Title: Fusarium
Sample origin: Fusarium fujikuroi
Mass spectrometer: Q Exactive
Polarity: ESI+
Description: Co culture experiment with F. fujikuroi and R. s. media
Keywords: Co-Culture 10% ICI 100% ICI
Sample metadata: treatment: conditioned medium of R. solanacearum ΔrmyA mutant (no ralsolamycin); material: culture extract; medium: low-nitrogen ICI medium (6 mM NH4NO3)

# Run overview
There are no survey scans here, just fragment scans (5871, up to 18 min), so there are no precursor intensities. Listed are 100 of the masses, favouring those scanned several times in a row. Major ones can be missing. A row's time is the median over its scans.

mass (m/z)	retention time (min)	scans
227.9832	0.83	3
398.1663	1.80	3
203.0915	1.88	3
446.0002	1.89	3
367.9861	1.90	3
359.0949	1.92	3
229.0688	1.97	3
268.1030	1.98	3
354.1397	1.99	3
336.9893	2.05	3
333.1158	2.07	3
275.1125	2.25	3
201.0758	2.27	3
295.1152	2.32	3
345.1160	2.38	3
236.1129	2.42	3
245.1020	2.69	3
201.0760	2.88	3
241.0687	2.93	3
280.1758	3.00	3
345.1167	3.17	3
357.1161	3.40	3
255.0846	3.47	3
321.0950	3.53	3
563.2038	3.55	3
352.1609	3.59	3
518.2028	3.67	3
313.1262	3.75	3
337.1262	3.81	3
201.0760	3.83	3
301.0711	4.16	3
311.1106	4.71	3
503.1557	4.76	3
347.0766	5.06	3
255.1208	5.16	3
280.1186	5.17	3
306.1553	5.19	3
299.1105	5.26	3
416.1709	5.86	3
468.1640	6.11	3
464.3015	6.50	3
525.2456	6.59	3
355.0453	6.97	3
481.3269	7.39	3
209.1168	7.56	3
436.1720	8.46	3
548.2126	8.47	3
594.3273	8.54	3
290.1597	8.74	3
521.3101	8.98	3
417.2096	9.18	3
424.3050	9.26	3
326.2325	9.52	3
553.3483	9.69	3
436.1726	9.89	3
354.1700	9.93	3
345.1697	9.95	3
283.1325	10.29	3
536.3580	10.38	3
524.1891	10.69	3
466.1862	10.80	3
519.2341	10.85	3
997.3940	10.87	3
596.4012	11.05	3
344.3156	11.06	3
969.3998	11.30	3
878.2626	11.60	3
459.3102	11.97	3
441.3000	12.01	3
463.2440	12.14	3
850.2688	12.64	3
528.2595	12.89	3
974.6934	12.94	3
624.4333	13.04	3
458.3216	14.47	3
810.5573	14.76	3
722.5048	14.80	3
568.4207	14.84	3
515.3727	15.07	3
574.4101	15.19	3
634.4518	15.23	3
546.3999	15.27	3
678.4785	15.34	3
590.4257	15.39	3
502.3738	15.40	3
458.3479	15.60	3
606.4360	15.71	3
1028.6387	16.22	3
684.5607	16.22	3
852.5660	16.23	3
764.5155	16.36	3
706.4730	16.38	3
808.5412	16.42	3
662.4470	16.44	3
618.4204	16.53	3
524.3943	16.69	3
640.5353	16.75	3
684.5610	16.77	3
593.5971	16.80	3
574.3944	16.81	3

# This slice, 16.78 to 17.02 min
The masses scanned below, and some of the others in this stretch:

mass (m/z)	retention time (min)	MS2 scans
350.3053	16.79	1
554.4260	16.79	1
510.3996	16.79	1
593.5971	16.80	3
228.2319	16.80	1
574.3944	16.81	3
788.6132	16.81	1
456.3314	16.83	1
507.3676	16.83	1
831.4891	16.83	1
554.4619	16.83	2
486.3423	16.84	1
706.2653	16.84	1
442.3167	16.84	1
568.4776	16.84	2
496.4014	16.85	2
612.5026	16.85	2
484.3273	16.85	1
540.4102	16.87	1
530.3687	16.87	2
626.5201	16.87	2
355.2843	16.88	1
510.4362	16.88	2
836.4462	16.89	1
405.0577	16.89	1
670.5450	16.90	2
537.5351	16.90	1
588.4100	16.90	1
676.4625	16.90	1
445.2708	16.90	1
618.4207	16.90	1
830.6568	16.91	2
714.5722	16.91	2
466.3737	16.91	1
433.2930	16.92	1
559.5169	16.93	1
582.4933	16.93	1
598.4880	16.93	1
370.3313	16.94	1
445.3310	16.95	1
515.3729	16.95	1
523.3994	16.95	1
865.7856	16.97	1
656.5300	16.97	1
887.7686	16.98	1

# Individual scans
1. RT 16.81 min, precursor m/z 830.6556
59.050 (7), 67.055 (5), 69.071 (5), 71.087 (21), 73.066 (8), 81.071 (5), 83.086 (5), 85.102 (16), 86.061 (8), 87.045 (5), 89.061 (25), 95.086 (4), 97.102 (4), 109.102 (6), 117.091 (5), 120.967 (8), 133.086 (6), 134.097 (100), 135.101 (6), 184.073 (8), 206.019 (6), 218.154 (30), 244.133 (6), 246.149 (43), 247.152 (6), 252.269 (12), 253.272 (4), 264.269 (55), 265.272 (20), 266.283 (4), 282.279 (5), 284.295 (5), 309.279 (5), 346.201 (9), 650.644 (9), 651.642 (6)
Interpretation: Low-mass fragments fit 134.097 C9H12N+, 133.086 C6H13O3+, 109.102 C8H13+, 89.061 C4H9O2+, 86.061 C4H8NO+, 85.102 C6H13+, 81.071 C6H9+, 71.087 C5H11+. Possible markers: 89.061 (polyethylene glycol unit).

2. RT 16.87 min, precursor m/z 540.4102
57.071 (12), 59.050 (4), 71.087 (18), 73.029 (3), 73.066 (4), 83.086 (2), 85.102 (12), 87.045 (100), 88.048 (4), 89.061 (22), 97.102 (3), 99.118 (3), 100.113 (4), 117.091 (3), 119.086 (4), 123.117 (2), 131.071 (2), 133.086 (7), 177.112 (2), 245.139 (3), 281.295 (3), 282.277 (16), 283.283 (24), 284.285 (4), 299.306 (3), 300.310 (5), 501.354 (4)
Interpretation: Ion C27H58NO9+, likely [M+NH4]+ of C27H54O9; structure open.
Peaks:
57.071 C4H9+
71.087 C5H11+
85.102 C6H13+
87.045 C4H7O2+
89.061 C4H9O2+
133.086 C6H13O3+

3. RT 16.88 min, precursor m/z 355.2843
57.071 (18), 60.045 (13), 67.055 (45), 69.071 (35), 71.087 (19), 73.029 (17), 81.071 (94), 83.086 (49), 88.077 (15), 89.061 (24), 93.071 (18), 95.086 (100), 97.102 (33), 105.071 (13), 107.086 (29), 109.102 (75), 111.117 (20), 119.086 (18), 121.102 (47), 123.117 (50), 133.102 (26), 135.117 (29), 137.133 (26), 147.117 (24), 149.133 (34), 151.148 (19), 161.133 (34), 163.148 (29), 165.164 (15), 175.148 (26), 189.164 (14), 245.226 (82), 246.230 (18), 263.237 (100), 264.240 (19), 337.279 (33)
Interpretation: Ion C21H39O4+, likely [M+H]+ of C21H38O4; structure open.
Peaks:
57.071 C4H9+
67.055 C5H7+
69.071 C5H9+
71.087 C5H11+
73.029 C3H5O2+
81.071 C6H9+
83.086 C6H11+
93.071 C7H9+
95.086 C7H11+
97.102 C7H13+
105.071 C8H9+
107.086 C8H11+
109.102 C8H13+
111.117 C8H15+
119.086 C9H11+
121.102 C9H13+
123.117 C9H15+
133.102 C10H13+
135.117 C10H15+
137.133 C10H17+
147.117 C11H15+
149.133 C11H17+
151.148 C11H19+
161.133 C12H17+
163.148 C12H19+
165.164 C12H21+
175.148 C13H19+
189.164 C14H21+
245.226 C18H29+
263.237 C18H31O+ (loss of C3H8O3)

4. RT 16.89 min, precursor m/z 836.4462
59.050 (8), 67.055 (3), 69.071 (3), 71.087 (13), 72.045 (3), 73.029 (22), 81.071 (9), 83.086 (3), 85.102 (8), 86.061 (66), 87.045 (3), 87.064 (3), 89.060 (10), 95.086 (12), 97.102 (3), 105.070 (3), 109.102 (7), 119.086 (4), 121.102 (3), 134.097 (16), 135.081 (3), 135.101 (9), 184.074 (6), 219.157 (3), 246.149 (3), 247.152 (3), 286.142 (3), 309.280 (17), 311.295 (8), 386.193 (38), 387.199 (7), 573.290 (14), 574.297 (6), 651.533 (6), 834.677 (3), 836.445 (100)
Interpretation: Low-mass fragments fit 134.097 C9H12N+, 119.086 C9H11+, 109.102 C8H13+, 105.070 C8H9+, 97.102 C7H13+, 95.086 C7H11+, 89.060 C4H9O2+, 86.061 C4H8NO+, 85.102 C6H13+, 81.071 C6H9+, 67.055 C5H7+. Possible markers: 89.060 (polyethylene glycol unit).

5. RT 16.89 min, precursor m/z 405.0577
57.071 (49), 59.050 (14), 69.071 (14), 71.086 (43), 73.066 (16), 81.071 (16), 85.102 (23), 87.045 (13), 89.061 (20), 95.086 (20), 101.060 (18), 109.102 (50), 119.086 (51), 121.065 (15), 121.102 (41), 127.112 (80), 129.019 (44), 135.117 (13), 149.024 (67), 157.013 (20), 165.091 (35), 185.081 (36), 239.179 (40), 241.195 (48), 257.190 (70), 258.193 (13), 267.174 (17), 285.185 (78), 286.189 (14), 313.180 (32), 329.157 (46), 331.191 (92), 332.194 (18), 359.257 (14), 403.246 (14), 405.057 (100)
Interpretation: Low-mass fragments fit 135.117 C10H15+, 129.019 C5H5O4+, 127.112 C8H15O+, 121.102 C9H13+, 121.065 C8H9O+, 119.086 C9H11+, 109.102 C8H13+, 101.060 C5H9O2+, 95.086 C7H11+, 89.061 C4H9O2+, 87.045 C4H7O2+, 85.102 C6H13+, 81.071 C6H9+, 73.066 C4H9O+, 71.086 C5H11+, 69.071 C5H9+. Possible markers: 89.061 (polyethylene glycol unit).

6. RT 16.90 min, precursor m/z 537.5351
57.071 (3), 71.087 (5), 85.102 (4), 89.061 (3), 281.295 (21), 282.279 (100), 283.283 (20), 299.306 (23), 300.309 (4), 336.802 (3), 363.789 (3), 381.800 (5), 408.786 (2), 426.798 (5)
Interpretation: Tentatively N-[2-(hexadecanoylamino)ethyl]hexadecanamide, CCCCCCCCCCCCCCCC(=O)NCCNC(=O)CCCCCCCCCCCCCCC or a related isomer (C34H68N2O2, [M+H]+). Class: Fatty Acyls.
Peaks:
71.087 C5H11+
281.295 C18H37N2+
282.279 C18H36NO+
299.306 C18H39N2O+

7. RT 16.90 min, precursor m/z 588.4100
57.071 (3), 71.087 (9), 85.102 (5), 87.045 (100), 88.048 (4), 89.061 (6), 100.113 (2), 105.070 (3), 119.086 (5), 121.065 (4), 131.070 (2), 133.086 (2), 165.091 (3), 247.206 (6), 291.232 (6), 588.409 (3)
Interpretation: [M+NH4]+ of C31H54O9; best candidate, uncertain: CCCCCCCCCc1ccc(OCCOCCOCCOCCOCCOCCOCCOC(C)=O)cc1. Class: Phenol ethers.
Chance of each structure for C31H54O9 [M+NH4]+:
0.68 CCCCCCCCCc1ccc(OCCOCCOCCOCCOCCOCCOCCOC(C)=O)cc1
0.32 none of these
Peaks:
71.087 C5H11+
85.102 C6H13+
87.045 C4H7O2+
119.086 C9H11+
121.065 C8H9O+
247.206 C17H27O+
291.232 C19H31O2+
588.409 precursor

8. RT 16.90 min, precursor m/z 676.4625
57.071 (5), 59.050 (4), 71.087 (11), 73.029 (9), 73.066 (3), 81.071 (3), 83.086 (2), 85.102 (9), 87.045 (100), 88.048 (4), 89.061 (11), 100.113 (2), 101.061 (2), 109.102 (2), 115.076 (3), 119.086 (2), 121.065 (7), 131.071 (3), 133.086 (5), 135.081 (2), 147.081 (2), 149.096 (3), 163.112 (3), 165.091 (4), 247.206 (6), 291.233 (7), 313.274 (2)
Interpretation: Tentatively CCCCCCCCCc1ccc(OCCOCCOCCOCCOCCOCCOCCOCCOCCOC(C)=O)cc1 or a related isomer (C35H62O11, [M+NH4]+). Class: Phenol ethers.
Chance of each structure for C35H62O11 [M+NH4]+:
0.37 CCCCCCCCCc1ccc(OCCOCCOCCOCCOCCOCCOCCOCCOCCOC(C)=O)cc1
0.10 CCCCCCCCCc1ccc(OCCOCCOCCOCCOCCOCCOCCOCCOCCC(=O)OC)cc1
0.04 CCCCCCCCCc1ccc(OCCOCCOCCOCCOCCOCCOCCOCCOCCOCC=O)cc1
0.49 none of these
Peaks:
57.071 C4H9+
71.087 C5H11+
73.029 C3H5O2+
85.102 C6H13+
87.045 C4H7O2+
89.061 C4H9O2+
121.065 C8H9O+
133.086 C6H13O3+
247.206 C17H27O+
291.233 C19H31O2+

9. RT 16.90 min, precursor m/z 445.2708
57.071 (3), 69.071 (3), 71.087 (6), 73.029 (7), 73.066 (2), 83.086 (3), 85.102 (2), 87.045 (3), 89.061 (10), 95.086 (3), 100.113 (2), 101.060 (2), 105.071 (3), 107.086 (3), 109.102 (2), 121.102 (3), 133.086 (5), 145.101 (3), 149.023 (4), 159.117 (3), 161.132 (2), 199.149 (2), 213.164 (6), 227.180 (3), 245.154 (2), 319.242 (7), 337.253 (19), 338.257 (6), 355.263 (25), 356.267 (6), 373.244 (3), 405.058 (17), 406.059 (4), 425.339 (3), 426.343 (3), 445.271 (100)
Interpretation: Low-mass fragments fit 159.117 C12H15+, 145.101 C11H13+, 133.086 C6H13O3+, 121.102 C9H13+, 109.102 C8H13+, 107.086 C8H11+, 105.071 C8H9+, 101.060 C5H9O2+, 100.113 C6H14N+, 95.086 C7H11+, 89.061 C4H9O2+, 87.045 C4H7O2+, 85.102 C6H13+, 83.086 C6H11+, 73.066 C4H9O+, 73.029 C3H5O2+, 71.087 C5H11+, 69.071 C5H9+. Possible markers: 133.086 (polyethylene glycol unit), 89.061 (polyethylene glycol unit).

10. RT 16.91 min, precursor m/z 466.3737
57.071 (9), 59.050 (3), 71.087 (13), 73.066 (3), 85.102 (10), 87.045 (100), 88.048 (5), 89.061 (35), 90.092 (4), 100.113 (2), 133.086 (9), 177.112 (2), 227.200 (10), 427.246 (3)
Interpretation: Tentative composition C24H52NO7+.
Chance of each structure for C24H48O7 [M+NH4]+:
0.25 CCCCCCCCCCCCCCOCCOCCOCCOCCOCC(=O)O
0.05 CCCCCCCCCCCCOCCOCCOCCOCCOCCOC(C)=O
0.70 none of these
Peaks:
57.071 C4H9+
71.087 C5H11+
85.102 C6H13+
87.045 C4H7O2+

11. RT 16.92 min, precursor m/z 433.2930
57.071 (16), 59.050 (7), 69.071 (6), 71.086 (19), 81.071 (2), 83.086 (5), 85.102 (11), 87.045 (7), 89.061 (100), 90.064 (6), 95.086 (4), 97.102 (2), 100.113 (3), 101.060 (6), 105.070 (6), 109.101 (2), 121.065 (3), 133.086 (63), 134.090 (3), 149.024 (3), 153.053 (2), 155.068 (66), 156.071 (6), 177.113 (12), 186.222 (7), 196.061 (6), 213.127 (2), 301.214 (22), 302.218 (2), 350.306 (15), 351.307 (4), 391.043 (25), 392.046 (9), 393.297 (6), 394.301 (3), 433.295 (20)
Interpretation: Low-mass fragments fit 133.086 C6H13O3+, 105.070 C8H9+, 101.060 C5H9O2+, 89.061 C4H9O2+, 87.045 C4H7O2+, 85.102 C6H13+, 71.086 C5H11+, 69.071 C5H9+. Possible markers: 133.086 (polyethylene glycol unit), 89.061 (polyethylene glycol unit). Candidate ion formulas, none certain: C24H42NaO5+, score 0.31.

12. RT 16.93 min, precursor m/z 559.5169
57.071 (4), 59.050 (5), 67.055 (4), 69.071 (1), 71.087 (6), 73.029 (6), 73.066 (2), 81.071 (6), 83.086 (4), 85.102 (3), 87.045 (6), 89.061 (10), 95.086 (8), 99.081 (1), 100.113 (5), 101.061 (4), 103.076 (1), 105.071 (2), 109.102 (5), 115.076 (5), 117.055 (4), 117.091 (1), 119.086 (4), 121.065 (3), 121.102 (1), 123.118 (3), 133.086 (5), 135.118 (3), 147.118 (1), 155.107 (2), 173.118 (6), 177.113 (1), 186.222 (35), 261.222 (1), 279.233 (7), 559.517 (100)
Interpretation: Low-mass fragments fit 155.107 C9H15O2+, 135.118 C10H15+, 123.118 C9H15+, 121.065 C8H9O+, 119.086 C9H11+, 117.055 C5H9O3+, 115.076 C6H11O2+, 109.102 C8H13+, 101.061 C5H9O2+, 100.113 C6H14N+, 95.086 C7H11+, 89.061 C4H9O2+, 87.045 C4H7O2+, 85.102 C6H13+, 83.086 C6H11+, 81.071 C6H9+, 71.087 C5H11+, 67.055 C5H7+, 57.071 C4H9+. Possible markers: 89.061 (polyethylene glycol unit).

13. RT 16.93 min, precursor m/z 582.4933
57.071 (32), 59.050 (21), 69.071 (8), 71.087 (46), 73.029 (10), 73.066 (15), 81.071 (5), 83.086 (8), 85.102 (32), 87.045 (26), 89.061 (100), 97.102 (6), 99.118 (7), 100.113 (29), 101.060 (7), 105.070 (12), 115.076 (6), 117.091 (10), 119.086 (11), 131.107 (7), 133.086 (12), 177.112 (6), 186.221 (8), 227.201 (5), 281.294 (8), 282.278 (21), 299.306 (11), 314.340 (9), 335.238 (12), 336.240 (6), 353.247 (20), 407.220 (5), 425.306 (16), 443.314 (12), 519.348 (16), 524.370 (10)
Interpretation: Tentative composition C31H68NO8+. Class: Organooxygen compounds.
Peaks:
57.071 C4H9+
59.050 C3H7O+
69.071 C5H9+
71.087 C5H11+
73.029 C3H5O2+
73.066 C4H9O+
81.071 C6H9+
83.086 C6H11+
85.102 C6H13+
87.045 C4H7O2+
97.102 C7H13+
99.118 C7H15+
101.060 C5H9O2+
105.070 C8H9+
115.076 C6H11O2+
117.091 C6H13O2+
119.086 C9H11+
131.107 C7H15O2+
186.221 C12H28N+
227.201 C14H27O2+

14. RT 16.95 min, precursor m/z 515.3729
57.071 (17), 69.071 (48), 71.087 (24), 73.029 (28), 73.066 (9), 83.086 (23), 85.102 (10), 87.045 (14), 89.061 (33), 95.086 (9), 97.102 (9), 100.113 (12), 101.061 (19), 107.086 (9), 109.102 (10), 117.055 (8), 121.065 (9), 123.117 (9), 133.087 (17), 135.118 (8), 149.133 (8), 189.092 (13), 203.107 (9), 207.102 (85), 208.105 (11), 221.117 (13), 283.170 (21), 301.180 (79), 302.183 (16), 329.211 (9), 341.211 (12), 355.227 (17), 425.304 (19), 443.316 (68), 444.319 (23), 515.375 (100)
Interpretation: Tentative composition C32H51O5+.
Peaks:
57.071 C4H9+
69.071 C5H9+
71.087 C5H11+
73.029 C3H5O2+
73.066 C4H9O+
83.086 C6H11+
85.102 C6H13+
87.045 C4H7O2+
95.086 C7H11+
97.102 C7H13+
101.061 C5H9O2+
107.086 C8H11+
109.102 C8H13+
117.055 C5H9O3+
121.065 C8H9O+
123.117 C9H15+
135.118 C10H15+
149.133 C11H17+
189.092 C12H13O2+
203.107 C13H15O2+
207.102 C12H15O3+
283.170 C19H23O2+
301.180 C19H25O3+
329.211 C21H29O3+
355.227 C23H31O3+
443.316 C28H43O4+ (loss of C4H8O)
515.375 precursor

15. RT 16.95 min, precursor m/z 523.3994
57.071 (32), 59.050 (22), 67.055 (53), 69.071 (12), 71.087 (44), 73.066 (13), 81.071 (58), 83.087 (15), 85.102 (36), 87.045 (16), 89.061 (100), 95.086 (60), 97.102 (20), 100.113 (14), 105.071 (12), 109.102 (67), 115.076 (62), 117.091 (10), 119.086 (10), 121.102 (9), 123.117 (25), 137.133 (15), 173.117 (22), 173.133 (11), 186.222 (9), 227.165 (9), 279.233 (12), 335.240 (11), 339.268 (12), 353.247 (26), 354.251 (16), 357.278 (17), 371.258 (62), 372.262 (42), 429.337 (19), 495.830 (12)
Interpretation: Tentative composition C31H55O6+.
Peaks:
57.071 C4H9+
59.050 C3H7O+
67.055 C5H7+
69.071 C5H9+
71.087 C5H11+
73.066 C4H9O+
81.071 C6H9+
83.087 C6H11+
85.102 C6H13+
87.045 C4H7O2+
95.086 C7H11+
97.102 C7H13+
105.071 C8H9+
109.102 C8H13+
115.076 C6H11O2+
117.091 C6H13O2+
119.086 C9H11+
121.102 C9H13+
123.117 C9H15+
137.133 C10H17+
173.117 C9H17O3+
173.133 C13H17+
227.165 C13H23O3+
279.233 C18H31O2+
429.337 C28H45O3+

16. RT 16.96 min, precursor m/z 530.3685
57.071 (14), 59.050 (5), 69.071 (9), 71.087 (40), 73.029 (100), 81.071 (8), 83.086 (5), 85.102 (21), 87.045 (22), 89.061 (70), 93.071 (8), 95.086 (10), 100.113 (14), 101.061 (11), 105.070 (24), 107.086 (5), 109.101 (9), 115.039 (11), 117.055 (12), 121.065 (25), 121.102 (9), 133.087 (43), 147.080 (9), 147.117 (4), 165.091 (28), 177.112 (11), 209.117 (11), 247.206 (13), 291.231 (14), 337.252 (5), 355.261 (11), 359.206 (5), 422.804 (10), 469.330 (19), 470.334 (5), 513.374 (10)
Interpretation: [M+NH4]+ of C28H48O8; best candidate, uncertain: CCCCCCCCCc1ccc(OCCOCCOCCOCCOCCOCCC(=O)O)cc1.
Chance of each structure for C28H48O8 [M+NH4]+:
0.57 CCCCCCCCCc1ccc(OCCOCCOCCOCCOCCOCCC(=O)O)cc1
0.07 CCCCCCCCCc1ccc(OCCOCCOCCOCCOCCOCC(=O)OC)cc1
0.36 none of these
Peaks:
57.071 C4H9+
59.050 C3H7O+
69.071 C5H9+
71.087 C5H11+
73.029 C3H5O2+
81.071 C6H9+
83.086 C6H11+
85.102 C6H13+
87.045 C4H7O2+
93.071 C7H9+
95.086 C7H11+
101.061 C5H9O2+
105.070 C8H9+
107.086 C8H11+
109.101 C8H13+
115.039 C5H7O3+
117.055 C5H9O3+
121.065 C8H9O+
121.102 C9H13+
147.080 C10H11O+
147.117 C11H15+
165.091 C10H13O2+
247.206 C17H27O+

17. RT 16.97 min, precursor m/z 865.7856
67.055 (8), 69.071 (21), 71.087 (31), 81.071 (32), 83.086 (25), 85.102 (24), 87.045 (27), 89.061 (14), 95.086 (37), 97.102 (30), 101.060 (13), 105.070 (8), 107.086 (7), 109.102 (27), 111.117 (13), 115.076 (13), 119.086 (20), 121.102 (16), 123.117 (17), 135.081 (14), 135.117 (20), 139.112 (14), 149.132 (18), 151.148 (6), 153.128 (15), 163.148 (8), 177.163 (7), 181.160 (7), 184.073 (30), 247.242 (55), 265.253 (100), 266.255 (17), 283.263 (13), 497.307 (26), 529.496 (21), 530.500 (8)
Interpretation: Tentative composition C54H105O7+.
Peaks:
67.055 C5H7+
69.071 C5H9+
71.087 C5H11+
81.071 C6H9+
83.086 C6H11+
85.102 C6H13+
87.045 C4H7O2+
95.086 C7H11+
97.102 C7H13+
101.060 C5H9O2+
105.070 C8H9+
107.086 C8H11+
109.102 C8H13+
111.117 C8H15+
115.076 C6H11O2+
119.086 C9H11+
121.102 C9H13+
123.117 C9H15+
135.081 C9H11O+
135.117 C10H15+
139.112 C9H15O+
149.132 C11H17+
151.148 C11H19+
153.128 C10H17O+
163.148 C12H19+
181.160 C12H21O+
247.242 C18H31+
265.253 C18H33O+
283.263 C18H35O2+

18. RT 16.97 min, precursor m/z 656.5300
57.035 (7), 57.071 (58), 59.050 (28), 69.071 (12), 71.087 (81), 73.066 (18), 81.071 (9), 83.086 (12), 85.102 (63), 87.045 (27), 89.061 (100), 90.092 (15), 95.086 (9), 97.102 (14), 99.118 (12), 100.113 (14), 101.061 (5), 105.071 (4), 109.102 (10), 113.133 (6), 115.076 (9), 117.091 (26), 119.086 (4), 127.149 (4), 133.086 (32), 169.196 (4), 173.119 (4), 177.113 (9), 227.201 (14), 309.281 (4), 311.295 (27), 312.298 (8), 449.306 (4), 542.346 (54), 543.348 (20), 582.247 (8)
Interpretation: Ion C34H74NO10+, likely [M+NH4]+ of C34H70O10; structure open. Class: Organooxygen compounds.
Chance of each structure for C34H70O10 [M+NH4]+:
0.10 CCCCCCCCCCCCOCC(C)OCC(C)OCC(C)OCC(C)OCCOCCOCCOCCOCCO
0.10 CCCCCCCCCCCCCCCCOCCOCCOCCOCCOCCOCCOCCOCCOCCO
0.05 CCCCCCCCCCCCCCOCC(C)OCC(C)OCCOCCOCCOCCOCCOCCOCCO
0.75 none of these
Peaks:
57.035 C3H5O+
57.071 C4H9+
59.050 C3H7O+
69.071 C5H9+
71.087 C5H11+
73.066 C4H9O+
81.071 C6H9+
83.086 C6H11+
85.102 C6H13+
87.045 C4H7O2+
95.086 C7H11+
97.102 C7H13+
99.118 C7H15+
101.061 C5H9O2+
109.102 C8H13+
113.133 C8H17+
115.076 C6H11O2+
117.091 C6H13O2+
119.086 C9H11+
169.196 C12H25+
227.201 C14H27O2+
311.295 C20H39O2+

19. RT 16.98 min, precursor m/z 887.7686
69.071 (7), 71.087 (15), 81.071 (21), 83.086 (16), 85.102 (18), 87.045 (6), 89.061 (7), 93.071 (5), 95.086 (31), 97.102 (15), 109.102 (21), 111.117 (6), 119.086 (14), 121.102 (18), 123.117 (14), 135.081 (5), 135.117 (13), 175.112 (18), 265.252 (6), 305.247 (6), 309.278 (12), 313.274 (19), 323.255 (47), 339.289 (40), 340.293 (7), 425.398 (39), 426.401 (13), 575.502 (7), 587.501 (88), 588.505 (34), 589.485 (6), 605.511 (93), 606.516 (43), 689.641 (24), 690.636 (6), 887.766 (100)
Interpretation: Low-mass fragments fit 135.117 C10H15+, 135.081 C9H11O+, 123.117 C9H15+, 121.102 C9H13+, 119.086 C9H11+, 111.117 C8H15+, 109.102 C8H13+, 97.102 C7H13+, 95.086 C7H11+, 93.071 C7H9+, 89.061 C4H9O2+, 87.045 C4H7O2+, 85.102 C6H13+, 83.086 C6H11+, 81.071 C6H9+.

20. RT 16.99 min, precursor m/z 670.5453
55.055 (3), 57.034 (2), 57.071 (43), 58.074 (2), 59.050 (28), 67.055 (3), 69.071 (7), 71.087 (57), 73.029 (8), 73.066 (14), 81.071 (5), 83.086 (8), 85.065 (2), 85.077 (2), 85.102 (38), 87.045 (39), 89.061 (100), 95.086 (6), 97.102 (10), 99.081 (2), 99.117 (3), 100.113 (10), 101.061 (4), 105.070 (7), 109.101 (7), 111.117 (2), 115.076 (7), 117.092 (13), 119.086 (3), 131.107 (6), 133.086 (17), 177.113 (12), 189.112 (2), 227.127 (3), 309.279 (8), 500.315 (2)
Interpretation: Ion C35H76NO10+, likely [M+NH4]+ of C35H72O10; structure open. Class: Organooxygen compounds.
Chance of each structure for C35H72O10 [M+NH4]+:
0.07 CCCCCCCCCCCCOCC(C)OCC(C)OCC(C)OCC(C)OCC(C)OCCOCCOCCOCCO
0.07 CCCCCCCCCCCCOCCOCCOCCOCCOCCOCCOCCOCCOCCOCCCCC
0.05 CCCCCCCCCCCCOCCOCCOCCOCCOC(C)COC(C)COC(C)COC(C)COC(C)CO
0.05 CCCCCCCCCCCCOCCOCCOCCOCCOCCOCCOCCOCCOCCOCC(C)CC
0.76 none of these
Peaks:
57.071 C4H9+
59.050 C3H7O+
69.071 C5H9+
71.087 C5H11+
73.029 C3H5O2+
73.066 C4H9O+
81.071 C6H9+
83.086 C6H11+
85.102 C6H13+
87.045 C4H7O2+
95.086 C7H11+
97.102 C7H13+
101.061 C5H9O2+
105.070 C8H9+
109.101 C8H13+
115.076 C6H11O2+
117.092 C6H13O2+
131.107 C7H15O2+
309.279 C20H37O2+

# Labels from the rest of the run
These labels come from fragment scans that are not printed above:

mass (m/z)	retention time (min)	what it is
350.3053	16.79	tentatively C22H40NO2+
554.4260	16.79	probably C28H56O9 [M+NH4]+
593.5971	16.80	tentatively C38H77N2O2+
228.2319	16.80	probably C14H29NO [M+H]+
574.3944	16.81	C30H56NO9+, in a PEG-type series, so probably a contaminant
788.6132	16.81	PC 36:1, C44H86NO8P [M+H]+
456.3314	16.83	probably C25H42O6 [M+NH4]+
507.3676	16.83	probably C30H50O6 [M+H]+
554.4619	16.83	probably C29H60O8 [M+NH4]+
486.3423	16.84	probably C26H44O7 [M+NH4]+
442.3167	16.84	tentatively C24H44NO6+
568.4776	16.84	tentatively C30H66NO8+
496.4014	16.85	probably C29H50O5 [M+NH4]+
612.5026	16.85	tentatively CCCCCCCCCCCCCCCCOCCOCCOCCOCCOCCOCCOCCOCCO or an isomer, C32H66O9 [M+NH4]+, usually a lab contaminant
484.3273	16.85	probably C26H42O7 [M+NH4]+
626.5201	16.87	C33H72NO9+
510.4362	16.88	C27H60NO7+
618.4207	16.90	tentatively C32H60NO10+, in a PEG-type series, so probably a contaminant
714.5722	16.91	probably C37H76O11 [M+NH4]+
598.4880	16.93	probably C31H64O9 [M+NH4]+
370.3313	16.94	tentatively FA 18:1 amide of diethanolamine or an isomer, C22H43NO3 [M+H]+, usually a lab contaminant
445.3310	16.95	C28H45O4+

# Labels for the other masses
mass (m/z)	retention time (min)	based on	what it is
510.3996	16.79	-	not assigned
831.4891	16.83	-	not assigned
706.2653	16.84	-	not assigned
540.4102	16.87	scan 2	probably C27H54O9 [M+NH4]+
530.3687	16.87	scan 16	tentatively CCCCCCCCCc1ccc(OCCOCCOCCOCCOCCOCCC(=O)O)cc1, C28H48O8 [M+NH4]+, usually a lab contaminant
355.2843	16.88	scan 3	probably C21H38O4 [M+H]+
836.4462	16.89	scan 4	not assigned
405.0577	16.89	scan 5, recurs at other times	not assigned (perhaps background, or a peak's tail)
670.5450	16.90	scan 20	probably C35H72O10 [M+NH4]+
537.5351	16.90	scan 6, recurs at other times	tentatively N-[2-(hexadecanoylamino)ethyl]hexadecanamide or an isomer, C34H68N2O2 [M+H]+, usually a lab contaminant (perhaps background, or a peak's tail)
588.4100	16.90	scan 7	tentatively CCCCCCCCCc1ccc(OCCOCCOCCOCCOCCOCCOCCOC(C)=O)cc1, C31H54O9 [M+NH4]+, usually a lab contaminant
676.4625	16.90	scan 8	tentatively CCCCCCCCCc1ccc(OCCOCCOCCOCCOCCOCCOCCOCCOCCOC(C)=O)cc1 or an isomer, C35H62O11 [M+NH4]+, usually a lab contaminant
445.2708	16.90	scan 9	not assigned
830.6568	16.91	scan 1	not assigned
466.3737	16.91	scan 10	tentatively C24H52NO7+
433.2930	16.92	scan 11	not assigned
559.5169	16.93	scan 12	not assigned
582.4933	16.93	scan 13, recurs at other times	tentatively C31H68NO8+ (perhaps background, or a peak's tail)
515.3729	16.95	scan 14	tentatively C32H51O5+
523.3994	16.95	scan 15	tentatively C31H55O6+
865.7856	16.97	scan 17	tentatively C54H105O7+
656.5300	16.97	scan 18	probably C34H70O10 [M+NH4]+
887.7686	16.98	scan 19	not assigned